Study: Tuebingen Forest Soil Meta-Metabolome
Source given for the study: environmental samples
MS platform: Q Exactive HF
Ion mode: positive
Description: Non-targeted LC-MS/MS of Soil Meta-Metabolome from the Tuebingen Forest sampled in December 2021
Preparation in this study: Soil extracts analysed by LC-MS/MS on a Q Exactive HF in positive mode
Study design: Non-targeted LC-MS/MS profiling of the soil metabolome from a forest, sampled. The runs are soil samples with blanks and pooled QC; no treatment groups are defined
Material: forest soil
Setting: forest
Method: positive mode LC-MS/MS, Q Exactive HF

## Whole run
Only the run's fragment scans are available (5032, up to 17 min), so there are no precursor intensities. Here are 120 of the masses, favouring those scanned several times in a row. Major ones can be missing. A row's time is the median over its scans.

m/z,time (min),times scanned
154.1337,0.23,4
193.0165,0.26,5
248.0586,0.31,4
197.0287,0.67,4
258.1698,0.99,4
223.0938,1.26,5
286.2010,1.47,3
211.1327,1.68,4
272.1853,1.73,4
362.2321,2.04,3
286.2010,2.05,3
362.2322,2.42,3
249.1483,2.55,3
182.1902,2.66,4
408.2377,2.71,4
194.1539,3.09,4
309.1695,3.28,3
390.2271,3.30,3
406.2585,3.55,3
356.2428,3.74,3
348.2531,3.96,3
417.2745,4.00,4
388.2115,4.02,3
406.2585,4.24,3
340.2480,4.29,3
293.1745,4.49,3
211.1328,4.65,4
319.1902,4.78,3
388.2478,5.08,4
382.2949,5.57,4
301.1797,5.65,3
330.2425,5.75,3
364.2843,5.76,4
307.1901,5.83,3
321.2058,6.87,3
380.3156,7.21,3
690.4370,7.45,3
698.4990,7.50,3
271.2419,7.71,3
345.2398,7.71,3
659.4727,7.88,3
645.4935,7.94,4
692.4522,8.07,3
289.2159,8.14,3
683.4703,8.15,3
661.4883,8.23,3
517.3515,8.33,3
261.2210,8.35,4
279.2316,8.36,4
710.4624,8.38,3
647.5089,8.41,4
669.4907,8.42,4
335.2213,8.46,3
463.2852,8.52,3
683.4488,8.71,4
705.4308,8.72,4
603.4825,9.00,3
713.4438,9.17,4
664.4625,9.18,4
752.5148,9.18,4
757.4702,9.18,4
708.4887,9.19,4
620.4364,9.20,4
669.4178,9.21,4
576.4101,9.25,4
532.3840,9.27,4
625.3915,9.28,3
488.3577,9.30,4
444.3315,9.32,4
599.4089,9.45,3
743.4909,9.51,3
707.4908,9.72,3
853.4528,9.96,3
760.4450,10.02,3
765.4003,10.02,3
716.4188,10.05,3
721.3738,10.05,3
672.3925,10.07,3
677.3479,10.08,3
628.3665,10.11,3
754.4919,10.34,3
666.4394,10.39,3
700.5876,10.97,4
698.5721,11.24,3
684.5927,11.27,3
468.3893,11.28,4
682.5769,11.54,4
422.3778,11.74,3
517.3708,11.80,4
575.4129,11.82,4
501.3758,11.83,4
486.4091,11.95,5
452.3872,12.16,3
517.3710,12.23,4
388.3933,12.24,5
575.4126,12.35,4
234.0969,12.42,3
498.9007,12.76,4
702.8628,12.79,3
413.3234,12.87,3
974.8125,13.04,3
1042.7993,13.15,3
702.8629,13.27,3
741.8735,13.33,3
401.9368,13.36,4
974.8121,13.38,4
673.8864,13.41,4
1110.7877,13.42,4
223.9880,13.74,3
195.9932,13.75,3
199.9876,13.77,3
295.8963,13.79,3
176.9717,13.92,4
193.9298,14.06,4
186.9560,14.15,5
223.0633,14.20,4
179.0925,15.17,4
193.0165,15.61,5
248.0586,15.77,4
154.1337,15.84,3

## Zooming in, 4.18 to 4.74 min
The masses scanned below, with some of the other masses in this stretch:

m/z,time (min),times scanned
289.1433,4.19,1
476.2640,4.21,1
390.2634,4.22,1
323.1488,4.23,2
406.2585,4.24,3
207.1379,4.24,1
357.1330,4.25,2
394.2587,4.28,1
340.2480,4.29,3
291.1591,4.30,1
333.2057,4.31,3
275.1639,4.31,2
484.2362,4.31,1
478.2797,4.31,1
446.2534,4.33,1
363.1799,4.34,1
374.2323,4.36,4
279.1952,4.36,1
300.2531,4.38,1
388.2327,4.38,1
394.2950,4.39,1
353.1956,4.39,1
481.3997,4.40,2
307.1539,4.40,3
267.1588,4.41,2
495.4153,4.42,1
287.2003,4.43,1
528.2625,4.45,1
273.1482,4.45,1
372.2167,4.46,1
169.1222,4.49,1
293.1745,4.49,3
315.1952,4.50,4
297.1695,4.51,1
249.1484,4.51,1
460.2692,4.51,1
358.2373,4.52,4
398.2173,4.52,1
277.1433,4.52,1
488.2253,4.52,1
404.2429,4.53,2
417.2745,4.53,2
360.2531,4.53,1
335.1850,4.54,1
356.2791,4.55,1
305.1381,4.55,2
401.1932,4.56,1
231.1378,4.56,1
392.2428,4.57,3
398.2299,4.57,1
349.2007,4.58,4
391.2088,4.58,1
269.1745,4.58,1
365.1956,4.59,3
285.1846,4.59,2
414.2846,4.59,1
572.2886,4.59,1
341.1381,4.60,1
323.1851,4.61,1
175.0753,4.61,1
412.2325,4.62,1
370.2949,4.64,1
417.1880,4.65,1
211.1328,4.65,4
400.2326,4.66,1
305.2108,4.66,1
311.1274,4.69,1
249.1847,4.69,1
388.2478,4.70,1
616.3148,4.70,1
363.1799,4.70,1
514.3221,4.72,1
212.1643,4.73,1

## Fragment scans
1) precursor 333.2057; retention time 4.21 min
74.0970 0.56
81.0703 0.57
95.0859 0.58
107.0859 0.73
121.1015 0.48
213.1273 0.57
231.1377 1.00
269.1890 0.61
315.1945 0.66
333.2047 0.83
Ion formula C20H29O4+; adduct and structure open. Estimated probability 1.00.
Peaks:
81.0703: C6H9+
95.0859: C7H11+
107.0859: C8H11+
213.1273: C15H17O+ (C5H12O3 lost)
231.1377: C15H19O2+ (C5H10O2 lost)
333.2047: precursor

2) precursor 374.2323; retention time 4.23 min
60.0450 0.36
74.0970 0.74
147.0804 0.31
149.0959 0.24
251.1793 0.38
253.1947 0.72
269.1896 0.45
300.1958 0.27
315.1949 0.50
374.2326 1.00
Ion formula C22H32NO4+; adduct and structure open. Estimated probability 0.92.
Peaks:
60.0450: C2H6NO+
74.0970: C4H12N+
251.1793: C19H23+ (C3H9NO4 lost)
253.1947: C19H25+ (C3H7NO4 lost)
269.1896: C19H25O+ (C3H7NO3 lost)
300.1958: C19H26NO2+ (C3H6O2 lost)
374.2326: precursor

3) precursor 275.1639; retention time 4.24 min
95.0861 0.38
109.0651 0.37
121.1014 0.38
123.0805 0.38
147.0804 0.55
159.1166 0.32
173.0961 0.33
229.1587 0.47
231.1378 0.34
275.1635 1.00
Ion formula C17H23O3+; adduct and structure open. Estimated probability 1.00.
Peaks:
95.0861: C7H11+ (C10H12O3 lost)
109.0651: C7H9O+ (C10H14O2 lost)
123.0805: C8H11O+ (C9H12O2 lost)
173.0961: C12H13O+ (C5H10O2 lost)
229.1587: C16H21O+ (CH2O2 lost)
231.1378: C15H19O2+ (C2H4O lost)
275.1635: precursor

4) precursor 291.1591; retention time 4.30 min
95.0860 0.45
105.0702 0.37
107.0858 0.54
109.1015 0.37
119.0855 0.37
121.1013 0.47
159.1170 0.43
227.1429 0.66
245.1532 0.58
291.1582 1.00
Ion formula C17H23O4+; adduct and structure open. Estimated probability 0.99.
Peaks:
95.0860: C7H11+ (C10H12O4 lost)
105.0702: C8H9+ (C9H14O4 lost)
107.0858: C8H11+ (C9H12O4 lost)
109.1015: C8H13+ (C9H10O4 lost)
119.0855: C9H11+ (C8H12O4 lost)
227.1429: C16H19O+ (CH2O2 + H2O lost)
245.1532: C16H21O2+ (CH2O2 lost)
291.1582: precursor

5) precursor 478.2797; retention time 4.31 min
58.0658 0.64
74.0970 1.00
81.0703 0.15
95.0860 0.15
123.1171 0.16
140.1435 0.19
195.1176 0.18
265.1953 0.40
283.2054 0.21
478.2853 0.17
Ion formula probably C26H40NO7+. Estimated probability 0.61.
Peaks:
58.0658: C3H8N+
74.0970: C4H12N+
81.0703: C6H9+
95.0860: C7H11+
140.1435: C9H18N+
195.1176: C15H15+
265.1953: C20H25+
283.2054: C20H27O+ (C6H13NO6 lost)
478.2853: precursor

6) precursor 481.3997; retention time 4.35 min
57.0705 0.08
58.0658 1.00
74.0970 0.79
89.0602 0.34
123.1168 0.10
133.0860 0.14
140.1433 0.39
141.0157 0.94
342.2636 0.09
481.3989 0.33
Tentatively Bis(2,2,6,6-tetramethyl-4-piperidyl)sebacate, CC1(C)CC(OC(=O)CCCCCCCCC(=O)OC2CC(C)(C)NC(C)(C)C2)CC(C)(C)N1 (C28H52N2O4, [M+H]+). Estimated probability 0.70. Class: Fatty Acyls. This scan alone may not settle the call.
Structure candidates for C28H52N2O4 [M+H]+, most likely first:
Bis(2,2,6,6-tetramethyl-4-piperidyl)sebacate, CC1(C)CC(OC(=O)CCCCCCCCC(=O)OC2CC(C)(C)NC(C)(C)C2)CC(C)(C)N1 (70%)
not listed (30%)
Peaks:
57.0705: C4H9+
58.0658: C3H8N+
74.0970: C4H12N+
140.1433: C9H18N+
342.2636: C19H36NO4+ (C9H17N lost)
481.3989: precursor

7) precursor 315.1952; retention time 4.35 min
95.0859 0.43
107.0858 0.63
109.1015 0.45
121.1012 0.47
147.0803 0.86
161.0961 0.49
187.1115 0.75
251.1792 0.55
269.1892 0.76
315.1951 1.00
Ion formula C20H27O3+; adduct and structure open. Estimated probability 1.00.
Peaks:
95.0859: C7H11+
107.0858: C8H11+
109.1015: C8H13+
161.0961: C11H13O+ (C9H14O2 lost)
187.1115: C13H15O+ (C7H12O2 lost)
251.1792: C19H23+ (CH2O2 + H2O lost)
315.1951: precursor

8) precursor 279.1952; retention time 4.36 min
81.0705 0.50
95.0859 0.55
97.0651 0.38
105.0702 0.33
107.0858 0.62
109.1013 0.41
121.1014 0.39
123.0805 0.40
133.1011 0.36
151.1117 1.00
Ion formula C17H27O3+; adduct and structure open. Estimated probability 1.00.
Peaks:
81.0705: C6H9+ (C11H18O3 lost)
95.0859: C7H11+ (C10H16O3 lost)
97.0651: C6H9O+ (C11H18O2 lost)
105.0702: C8H9+ (C9H18O3 lost)
107.0858: C8H11+ (C9H16O3 lost)
109.1013: C8H13+ (C9H14O3 lost)
123.0805: C8H11O+ (C9H16O2 lost)
151.1117: C10H15O+ (C7H12O2 lost)

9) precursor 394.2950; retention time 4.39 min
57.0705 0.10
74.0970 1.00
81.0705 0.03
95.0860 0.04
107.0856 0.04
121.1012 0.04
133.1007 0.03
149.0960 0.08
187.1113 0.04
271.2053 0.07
Ion formula C23H40NO4+; adduct and structure open. Estimated probability 0.94.
Peaks:
57.0705: C4H9+
74.0970: C4H12N+
107.0856: C8H11+

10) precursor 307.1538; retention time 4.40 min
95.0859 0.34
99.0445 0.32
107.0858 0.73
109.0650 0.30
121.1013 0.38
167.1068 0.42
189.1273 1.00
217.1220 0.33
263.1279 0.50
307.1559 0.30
Ion formula C17H23O5+; adduct and structure open. Estimated probability 1.00.
Structure candidates for C17H22O5 [M+H]+, most likely first:
Tenulin, CC1CC2OC(=O)C3(C)C2C(OC3(C)O)C2(C)C(=O)C=CC12 (34%)
CC1CCC23C4C(=O)OC2(C1)OC1OC(=O)C4C1(C)C3(C)C (8%)
not listed (58%)
Peaks:
95.0859: C7H11+
99.0445: C5H7O2+
107.0858: C8H11+
109.0650: C7H9O+ (C10H14O4 lost)
167.1068: C10H15O2+ (C7H8O3 lost)
189.1273: C13H17O+ (C4H6O4 lost)
217.1220: C14H17O2+ (C3H6O3 lost)
263.1279: C15H19O4+ (C2H4O lost)
307.1559: precursor

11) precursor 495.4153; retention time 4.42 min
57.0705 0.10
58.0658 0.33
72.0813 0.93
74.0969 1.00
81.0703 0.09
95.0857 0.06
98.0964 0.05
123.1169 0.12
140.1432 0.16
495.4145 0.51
Ion formula probably C29H55N2O4+. Estimated probability 0.63.
Structure candidates for C29H54N2O4 [M+H]+, most likely first:
CN1C(C)(C)CC(OC(=O)CCCCCCCCC(=O)OC2CC(C)(C)NC(C)(C)C2)CC1(C)C (in silico) (5%)
bis(2,2,6,6-tetramethylpiperidin-4-yl) 2-methyldecanedioate, CC(CCCCCCCC(=O)OC1CC(C)(C)NC(C)(C)C1)C(=O)OC1CC(C)(C)NC(C)(C)C1 (5%)
bis(2,2,6,6-tetramethylpiperidin-4-yl) undecanedioate, CC1(C)CC(OC(=O)CCCCCCCCCC(=O)OC2CC(C)(C)NC(C)(C)C2)CC(C)(C)N1 (in silico) (3%)
not listed (87%)
Peaks:
57.0705: C4H9+
58.0658: C3H8N+
72.0813: C4H10N+
74.0969: C4H12N+
81.0703: C6H9+
95.0857: C7H11+
98.0964: C6H12N+
140.1432: C9H18N+
495.4145: precursor

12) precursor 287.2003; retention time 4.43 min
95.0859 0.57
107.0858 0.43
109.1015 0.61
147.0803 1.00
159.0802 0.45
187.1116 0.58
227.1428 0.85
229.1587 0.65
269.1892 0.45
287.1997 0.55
Ion formula C19H27O2+; adduct and structure open. Estimated probability 1.00.
Peaks:
95.0859: C7H11+ (C12H16O2 lost)
107.0858: C8H11+ (C11H16O2 lost)
109.1015: C8H13+ (C11H14O2 lost)
159.0802: C11H11O+ (C8H16O lost)
187.1116: C13H15O+ (C6H12O lost)
227.1428: C16H19O+ (C3H8O lost)
229.1587: C16H21O+ (C3H6O lost)
287.1997: precursor

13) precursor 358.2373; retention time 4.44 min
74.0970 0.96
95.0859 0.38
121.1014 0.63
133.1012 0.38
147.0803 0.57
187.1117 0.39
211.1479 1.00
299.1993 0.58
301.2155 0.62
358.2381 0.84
Ion formula C22H32NO3+; adduct and structure open. Estimated probability 0.96.
Peaks:
74.0970: C4H12N+
95.0859: C7H11+
187.1117: C13H15O+ (C9H17NO2 lost)
211.1479: C16H19+ (C6H13NO3 lost)
358.2381: precursor

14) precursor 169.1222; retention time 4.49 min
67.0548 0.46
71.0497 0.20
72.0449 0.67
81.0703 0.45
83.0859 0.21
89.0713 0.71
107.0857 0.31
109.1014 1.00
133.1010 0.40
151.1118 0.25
Ion formula C10H17O2+; adduct and structure open. Estimated probability 1.00.
Peaks:
67.0548: C5H7+ (C5H10O2 lost)
71.0497: C4H7O+ (C6H10O lost)
81.0703: C6H9+ (C4H8O2 lost)
83.0859: C6H11+ (C4H6O2 lost)
107.0857: C8H11+ (C2H6O2 lost)
109.1014: C8H13+ (C2H4O2 lost)
151.1118: C10H15O+ (H2O lost)

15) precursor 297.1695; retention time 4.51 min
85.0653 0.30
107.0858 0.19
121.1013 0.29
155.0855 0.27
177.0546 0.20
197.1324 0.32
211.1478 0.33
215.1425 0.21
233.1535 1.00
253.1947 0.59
Likely formula C16H24O5 ([M+H]+, ion C16H25O5+). Estimated probability 0.92.
Peaks:
85.0653: C5H9O+
107.0858: C8H11+ (C8H14O5 lost)
155.0855: C12H11+
197.1324: C15H17+
215.1425: C15H19O+
233.1535: C15H21O2+ (CH2O2 + H2O lost)

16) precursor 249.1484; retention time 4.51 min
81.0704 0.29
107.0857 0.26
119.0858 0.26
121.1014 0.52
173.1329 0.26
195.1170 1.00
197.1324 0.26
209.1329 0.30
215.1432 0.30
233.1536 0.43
Ion formula C15H21O3+; adduct and structure open. Estimated probability 1.00.
Peaks:
81.0704: C6H9+ (C9H12O3 lost)
107.0857: C8H11+ (C7H10O3 lost)
119.0858: C9H11+ (C6H10O3 lost)
195.1170: C15H15+ (3 H2O lost)

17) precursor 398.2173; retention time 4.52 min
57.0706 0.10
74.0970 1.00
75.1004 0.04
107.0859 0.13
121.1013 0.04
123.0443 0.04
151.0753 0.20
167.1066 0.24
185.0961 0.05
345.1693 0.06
Ion formula C20H32NO7+; adduct and structure open. Estimated probability 0.91.
Peaks:
57.0706: C4H9+
107.0859: C8H11+
123.0443: C7H7O2+
151.0753: C9H11O2+
167.1066: C10H15O2+
185.0961: C13H13O+
345.1693: C20H25O5+ (2 H2O + NH3 lost)

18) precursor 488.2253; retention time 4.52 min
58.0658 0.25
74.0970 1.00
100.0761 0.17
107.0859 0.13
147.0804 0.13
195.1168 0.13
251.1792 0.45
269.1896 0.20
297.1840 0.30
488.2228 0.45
Low-mass fragments fit 107.0859 C8H11+, 100.0761 C5H10NO+, 74.0970 C4H12N+.

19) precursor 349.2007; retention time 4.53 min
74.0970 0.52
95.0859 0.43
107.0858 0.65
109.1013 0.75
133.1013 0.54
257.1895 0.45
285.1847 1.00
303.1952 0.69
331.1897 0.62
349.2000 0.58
Likely formula C20H28O5 ([M+H]+, ion C20H29O5+). Estimated probability 0.92.
Peaks:
95.0859: C7H11+
107.0858: C8H11+
109.1013: C8H13+
257.1895: C18H25O+ (C2H4O4 lost)
285.1847: C19H25O2+ (CH2O2 + H2O lost)
303.1952: C19H27O3+ (CH2O2 lost)
349.2000: precursor

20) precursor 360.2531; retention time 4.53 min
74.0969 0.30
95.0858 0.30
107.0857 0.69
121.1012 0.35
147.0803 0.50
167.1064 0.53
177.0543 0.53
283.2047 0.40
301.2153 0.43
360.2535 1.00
Ion formula C22H34NO3+; adduct and structure open. Estimated probability 1.00. Class: Prenol lipids.
Peaks:
74.0969: C4H12N+
95.0858: C7H11+
107.0857: C8H11+
167.1064: C10H15O2+ (C12H19NO lost)
177.0543: C10H9O3+ (C12H25N lost)
360.2535: precursor

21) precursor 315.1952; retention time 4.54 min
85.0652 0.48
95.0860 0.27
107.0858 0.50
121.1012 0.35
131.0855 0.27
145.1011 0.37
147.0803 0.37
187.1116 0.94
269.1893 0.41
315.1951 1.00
Ion formula C20H27O3+; adduct and structure open. Estimated probability 1.00.
Peaks:
85.0652: C5H9O+
95.0860: C7H11+
107.0858: C8H11+
187.1116: C13H15O+ (C7H12O2 lost)
315.1951: precursor

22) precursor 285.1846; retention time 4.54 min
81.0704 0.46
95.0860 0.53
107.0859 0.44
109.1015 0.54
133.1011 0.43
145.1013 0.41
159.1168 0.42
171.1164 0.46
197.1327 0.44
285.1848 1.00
Ion formula C19H25O2+; adduct and structure open. Estimated probability 1.00.
Structure candidates for C19H26O3 [M+H-H2O]+, most likely first:
formestane, CC12CCC3C(CCC4=C(O)C(=O)CCC43C)C1CCC2=O (6%)
caribenol A, CC1=CC2CC(C)C3CCC(C)C4=C3C(O)(OC4=O)C2(C)C1 (4%)
not listed (90%)
Peaks:
81.0704: C6H9+
95.0860: C7H11+ (C12H14O2 lost)
107.0859: C8H11+ (C11H14O2 lost)
109.1015: C8H13+ (C11H12O2 lost)
197.1327: C15H17+ (C4H8O2 lost)
285.1848: precursor

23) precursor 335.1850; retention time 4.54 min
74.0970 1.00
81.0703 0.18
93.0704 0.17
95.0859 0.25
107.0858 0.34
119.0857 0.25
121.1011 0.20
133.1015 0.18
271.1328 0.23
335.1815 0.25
Ion formula C19H27O5+; adduct and structure open. Estimated probability 1.00.
Peaks:
81.0703: C6H9+
93.0704: C7H9+
95.0859: C7H11+
107.0858: C8H11+
119.0857: C9H11+
271.1328: C17H19O3+

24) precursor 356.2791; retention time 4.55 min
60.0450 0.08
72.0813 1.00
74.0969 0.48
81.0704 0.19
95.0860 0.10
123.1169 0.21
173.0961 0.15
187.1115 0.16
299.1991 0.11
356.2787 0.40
Likely formula C20H37NO4 ([M+H]+, ion C20H38NO4+). Estimated probability 0.93. Class: Fatty Acyls.
Structure candidates for C20H37NO4 [M+H]+, most likely first:
CN1C(C)(C)CC(OC(=O)CCCCCCCCC(=O)O)CC1(C)C (29%)
COC(=O)CCCCCCCC(=O)OC1CC(C)(C)N(C)C(C)(C)C1 (14%)
CN1C(C)(C)CCC(OC(=O)CCCCCCCCC(=O)O)C1(C)C (6%)
CN1CCC(OC(=O)CCCCCCCCC(=O)O)C(C)(C)C1(C)C (4%)
2-(1,2,2,6,6-pentamethylpiperidin-4-yl)decanedioic acid, CN1C(C)(C)CC(C(CCCCCCCC(=O)O)C(=O)O)CC1(C)C (3%)
not listed (44%)
Peaks:
60.0450: C2H6NO+
72.0813: C4H10N+
74.0969: C4H12N+
81.0704: C6H9+
95.0860: C7H11+
173.0961: C12H13O+
187.1115: C13H15O+
356.2787: precursor

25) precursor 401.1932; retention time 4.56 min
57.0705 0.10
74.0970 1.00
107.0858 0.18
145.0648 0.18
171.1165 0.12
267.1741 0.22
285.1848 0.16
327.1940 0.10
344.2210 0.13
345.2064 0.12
Ion formula probably C21H30NaO6+. Another ion of the same compound would help confirm this. Much of the strong signal is not assigned to this ion.

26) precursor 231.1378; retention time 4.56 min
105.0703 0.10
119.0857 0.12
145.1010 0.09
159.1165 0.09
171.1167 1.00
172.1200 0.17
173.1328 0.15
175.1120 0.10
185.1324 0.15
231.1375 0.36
Ion formula C15H19O2+; adduct and structure open. Estimated probability 1.00.
Peaks:
105.0703: C8H9+ (C7H10O2 lost)
119.0857: C9H11+ (C6H8O2 lost)
175.1120: C12H15O+ (C3H4O lost)
185.1324: C14H17+ (CH2O2 lost)
231.1375: precursor

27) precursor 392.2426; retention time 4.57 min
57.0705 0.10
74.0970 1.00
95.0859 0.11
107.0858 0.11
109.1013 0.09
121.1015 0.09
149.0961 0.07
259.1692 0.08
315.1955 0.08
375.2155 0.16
Ion formula C22H34NO5+; adduct and structure open. Estimated probability 0.99.
Peaks:
57.0705: C4H9+
74.0970: C4H12N+
95.0859: C7H11+
107.0858: C8H11+
109.1013: C8H13+
259.1692: C17H23O2+ (C5H11NO3 lost)
315.1955: C20H27O3+ (C2H7NO2 lost)

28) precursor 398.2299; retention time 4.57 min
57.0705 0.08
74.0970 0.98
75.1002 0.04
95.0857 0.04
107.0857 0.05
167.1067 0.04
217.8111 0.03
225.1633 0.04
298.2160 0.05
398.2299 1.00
Likely formula C22H33NO4 ([M+Na]+, ion C22H33NNaO4+). Estimated probability 0.84.
Structure candidates for C22H33NO4 [M+Na]+, most likely first:
CC1(C(=O)O)CCCC2(C)C1CCC1(C)C3=C(CCC12)CN(CCO)C3=O (in silico) (5%)
C=C1C2CCC3(C(O)CC4C5(C)CCCC4(C4OCCN4C5O)C3C2)C1O (5%)
not listed (90%)
Peaks:
57.0705: C4H9+
74.0970: C4H12N+
107.0857: C8H11+
167.1067: C10H15O2+
298.2160: C20H28NO+ (C2H5NaO3 lost)
398.2299: precursor

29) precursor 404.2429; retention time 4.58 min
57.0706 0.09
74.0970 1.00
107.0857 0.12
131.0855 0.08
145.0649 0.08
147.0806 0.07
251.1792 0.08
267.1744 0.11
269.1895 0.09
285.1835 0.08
Ion formula probably C23H34NO5+. Estimated probability 0.61.
Peaks:
57.0706: C4H9+
74.0970: C4H12N+
107.0857: C8H11+
145.0649: C10H9O+
251.1792: C19H23+ (C4H11NO5 lost)
267.1744: C19H23O+ (C4H11NO4 lost)
269.1895: C19H25O+ (C4H9NO4 lost)

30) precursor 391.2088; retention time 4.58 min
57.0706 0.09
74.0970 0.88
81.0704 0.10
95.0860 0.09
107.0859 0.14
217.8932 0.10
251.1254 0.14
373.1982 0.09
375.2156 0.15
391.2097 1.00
Likely formula C20H32O6 ([M+Na]+, ion C20H32NaO6+).

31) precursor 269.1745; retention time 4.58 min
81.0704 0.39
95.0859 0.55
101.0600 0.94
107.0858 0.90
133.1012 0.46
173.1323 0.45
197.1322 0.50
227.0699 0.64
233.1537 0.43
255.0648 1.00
Ion formula C15H25O4+; adduct and structure open. Estimated probability 0.99.
Peaks:
81.0704: C6H9+ (C9H16O4 lost)
95.0859: C7H11+ (C8H14O4 lost)
101.0600: C5H9O2+ (C10H16O2 lost)
107.0858: C8H11+ (C7H14O4 lost)
197.1322: C15H17+
233.1537: C15H21O2+ (2 H2O lost)

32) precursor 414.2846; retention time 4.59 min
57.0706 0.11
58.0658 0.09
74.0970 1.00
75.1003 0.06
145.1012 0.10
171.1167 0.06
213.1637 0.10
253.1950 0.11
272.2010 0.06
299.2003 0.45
Ion formula probably C22H40NO6+. Estimated probability 0.79.
Peaks:
57.0706: C4H9+
213.1637: C16H21+
253.1950: C19H25+
299.2003: C20H27O2+

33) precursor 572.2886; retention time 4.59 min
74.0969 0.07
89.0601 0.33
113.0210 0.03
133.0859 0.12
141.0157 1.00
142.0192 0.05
Low-mass fragments fit 89.0601 C4H9O2+, 74.0969 C4H12N+.

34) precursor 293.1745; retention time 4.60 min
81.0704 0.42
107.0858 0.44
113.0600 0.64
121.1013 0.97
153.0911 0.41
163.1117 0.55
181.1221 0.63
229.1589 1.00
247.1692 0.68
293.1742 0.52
Ion formula C17H25O4+; adduct and structure open. Estimated probability 0.99.
Peaks:
81.0704: C6H9+
107.0858: C8H11+ (C9H14O4 lost)
113.0600: C6H9O2+ (C11H16O2 lost)
153.0911: C9H13O2+ (C8H12O2 lost)
163.1117: C11H15O+ (C6H10O3 lost)
181.1221: C11H17O2+ (C6H8O2 lost)
229.1589: C16H21O+ (CH2O2 + H2O lost)
247.1692: C16H23O2+ (CH2O2 lost)
293.1742: precursor

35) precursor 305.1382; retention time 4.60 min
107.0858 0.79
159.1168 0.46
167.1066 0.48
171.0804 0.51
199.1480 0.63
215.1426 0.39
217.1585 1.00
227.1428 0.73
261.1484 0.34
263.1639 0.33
Ion formula C17H21O5+; adduct and structure open. Estimated probability 0.96.
Peaks:
107.0858: C8H11+ (C9H10O5 lost)
167.1066: C10H15O2+ (C7H6O3 lost)
171.0804: C12H11O+ (C5H10O4 lost)
199.1480: C15H19+ (C2H2O5 lost)
215.1426: C15H19O+ (C2H2O4 lost)
217.1585: C15H21O+ (C2O4 lost)
227.1428: C16H19O+ (CH2O4 lost)
261.1484: C16H21O3+ (CO2 lost)

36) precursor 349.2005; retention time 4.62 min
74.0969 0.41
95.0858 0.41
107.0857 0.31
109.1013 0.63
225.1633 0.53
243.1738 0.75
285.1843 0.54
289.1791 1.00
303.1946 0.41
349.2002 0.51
Likely formula C20H28O5 ([M+H]+, ion C20H29O5+). Estimated probability 0.84.
Structure candidates for C20H28O5 [M+H]+, most likely first:
CC(=O)OC1CCC2(C)C(C1)CC1OC3OC(=O)C4(C)CCC2C1C34 (5%)
Gibberellin A53, C=C1CC23CC1(O)CCC2C1(C)CCCC(C)(C(=O)O)C1C3C(=O)O (5%)
not listed (90%)
Peaks:
95.0858: C7H11+
107.0857: C8H11+
109.1013: C8H13+
225.1633: C17H21+ (C3H8O5 lost)
243.1738: C17H23O+ (C3H6O4 lost)
285.1843: C19H25O2+ (CH2O2 + H2O lost)
349.2002: precursor

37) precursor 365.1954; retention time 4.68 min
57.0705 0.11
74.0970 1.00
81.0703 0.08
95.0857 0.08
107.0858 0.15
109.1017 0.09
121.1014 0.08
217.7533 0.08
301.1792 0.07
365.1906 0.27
Likely formula C20H28O6 ([M+H]+, ion C20H29O6+). Much of the strong signal is not assigned to this ion.

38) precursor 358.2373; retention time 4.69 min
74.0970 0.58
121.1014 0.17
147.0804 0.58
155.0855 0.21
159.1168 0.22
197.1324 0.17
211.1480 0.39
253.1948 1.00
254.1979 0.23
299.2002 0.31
Ion formula probably C22H32NO3+. Estimated probability 0.79.
Peaks:
74.0970: C4H12N+
155.0855: C12H11+
197.1324: C15H17+ (C7H15NO3 lost)
211.1480: C16H19+ (C6H13NO3 lost)
253.1948: C19H25+ (C3H7NO3 lost)
299.2002: C20H27O2+ (C2H5NO lost)

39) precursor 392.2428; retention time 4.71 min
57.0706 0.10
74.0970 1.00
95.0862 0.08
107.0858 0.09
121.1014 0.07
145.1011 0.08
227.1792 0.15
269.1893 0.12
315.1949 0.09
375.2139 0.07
Ion formula C22H34NO5+; adduct and structure open. Estimated probability 1.00.
Peaks:
57.0706: C4H9+
95.0862: C7H11+
107.0858: C8H11+
227.1792: C17H23+ (C5H11NO5 lost)

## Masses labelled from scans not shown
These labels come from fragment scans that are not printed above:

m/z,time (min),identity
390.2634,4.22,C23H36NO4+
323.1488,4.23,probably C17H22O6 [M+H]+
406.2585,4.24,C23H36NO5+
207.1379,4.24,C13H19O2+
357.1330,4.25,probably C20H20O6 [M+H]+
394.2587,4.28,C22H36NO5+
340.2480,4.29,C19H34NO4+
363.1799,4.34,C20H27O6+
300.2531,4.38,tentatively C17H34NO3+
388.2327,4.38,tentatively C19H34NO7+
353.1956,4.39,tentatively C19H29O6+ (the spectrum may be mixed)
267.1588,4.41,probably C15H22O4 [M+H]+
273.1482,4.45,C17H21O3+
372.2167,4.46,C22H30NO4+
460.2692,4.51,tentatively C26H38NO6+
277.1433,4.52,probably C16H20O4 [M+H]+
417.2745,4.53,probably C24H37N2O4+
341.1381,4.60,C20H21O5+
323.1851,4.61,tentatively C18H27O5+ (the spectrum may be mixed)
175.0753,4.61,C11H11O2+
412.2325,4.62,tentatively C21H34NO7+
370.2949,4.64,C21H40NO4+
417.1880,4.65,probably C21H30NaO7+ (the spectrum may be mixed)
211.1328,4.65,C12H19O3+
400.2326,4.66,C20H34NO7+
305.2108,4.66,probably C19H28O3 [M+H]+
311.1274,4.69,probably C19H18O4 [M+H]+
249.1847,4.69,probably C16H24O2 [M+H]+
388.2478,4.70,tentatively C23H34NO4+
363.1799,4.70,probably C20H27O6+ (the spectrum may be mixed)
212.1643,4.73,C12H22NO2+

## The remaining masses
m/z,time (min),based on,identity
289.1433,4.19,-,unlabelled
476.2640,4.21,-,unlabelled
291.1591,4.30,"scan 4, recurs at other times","C17H23O4+ (perhaps background, or a peak's tail)"
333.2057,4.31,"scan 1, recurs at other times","C20H29O4+ (perhaps background, or a peak's tail)"
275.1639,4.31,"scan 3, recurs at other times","C17H23O3+ (perhaps background, or a peak's tail)"
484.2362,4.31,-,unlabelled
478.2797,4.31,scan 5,tentatively C26H40NO7+
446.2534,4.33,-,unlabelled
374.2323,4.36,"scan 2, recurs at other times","C22H32NO4+ (perhaps background, or a peak's tail)"
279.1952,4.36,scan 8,C17H27O3+
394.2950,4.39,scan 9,C23H40NO4+
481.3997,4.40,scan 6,"tentatively Bis(2,2,6,6-tetramethyl-4-piperidyl)sebacate, C28H52N2O4 [M+H]+, usually a lab contaminant"
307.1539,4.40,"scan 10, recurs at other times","C17H23O5+ (perhaps background, or a peak's tail)"
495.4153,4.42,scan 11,tentatively C29H55N2O4+
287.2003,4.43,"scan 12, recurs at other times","C19H27O2+ (perhaps background, or a peak's tail)"
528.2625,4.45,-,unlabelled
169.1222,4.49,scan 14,C10H17O2+
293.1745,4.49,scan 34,C17H25O4+
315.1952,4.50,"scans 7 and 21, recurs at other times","C20H27O3+ (perhaps background, or a peak's tail)"
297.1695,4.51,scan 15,probably C16H24O5 [M+H]+
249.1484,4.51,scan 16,C15H21O3+
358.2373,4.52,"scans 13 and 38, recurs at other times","C22H32NO3+ (perhaps background, or a peak's tail)"
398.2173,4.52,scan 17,C20H32NO7+
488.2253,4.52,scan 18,unlabelled
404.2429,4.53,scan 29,tentatively C23H34NO5+
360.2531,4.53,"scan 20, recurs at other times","C22H34NO3+ (perhaps background, or a peak's tail)"
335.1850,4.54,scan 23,C19H27O5+
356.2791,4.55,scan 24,probably C20H37NO4 [M+H]+
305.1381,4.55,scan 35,C17H21O5+
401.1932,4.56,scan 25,tentatively C21H30NaO6+ (the spectrum may be mixed)
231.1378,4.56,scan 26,C15H19O2+
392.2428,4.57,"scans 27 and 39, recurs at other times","C22H34NO5+ (perhaps background, or a peak's tail)"
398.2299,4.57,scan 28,probably C22H33NO4 [M+Na]+
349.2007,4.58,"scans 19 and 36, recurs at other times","probably C20H28O5 [M+H]+ (perhaps background, or a peak's tail)"
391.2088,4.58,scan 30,probably C20H32O6 [M+Na]+
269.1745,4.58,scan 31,C15H25O4+
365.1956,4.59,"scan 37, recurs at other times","probably C20H28O6 [M+H]+ (the spectrum may be mixed) (perhaps background, or a peak's tail)"
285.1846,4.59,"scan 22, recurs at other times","C19H25O2+ (perhaps background, or a peak's tail)"
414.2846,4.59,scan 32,tentatively C22H40NO6+
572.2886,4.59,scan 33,unlabelled
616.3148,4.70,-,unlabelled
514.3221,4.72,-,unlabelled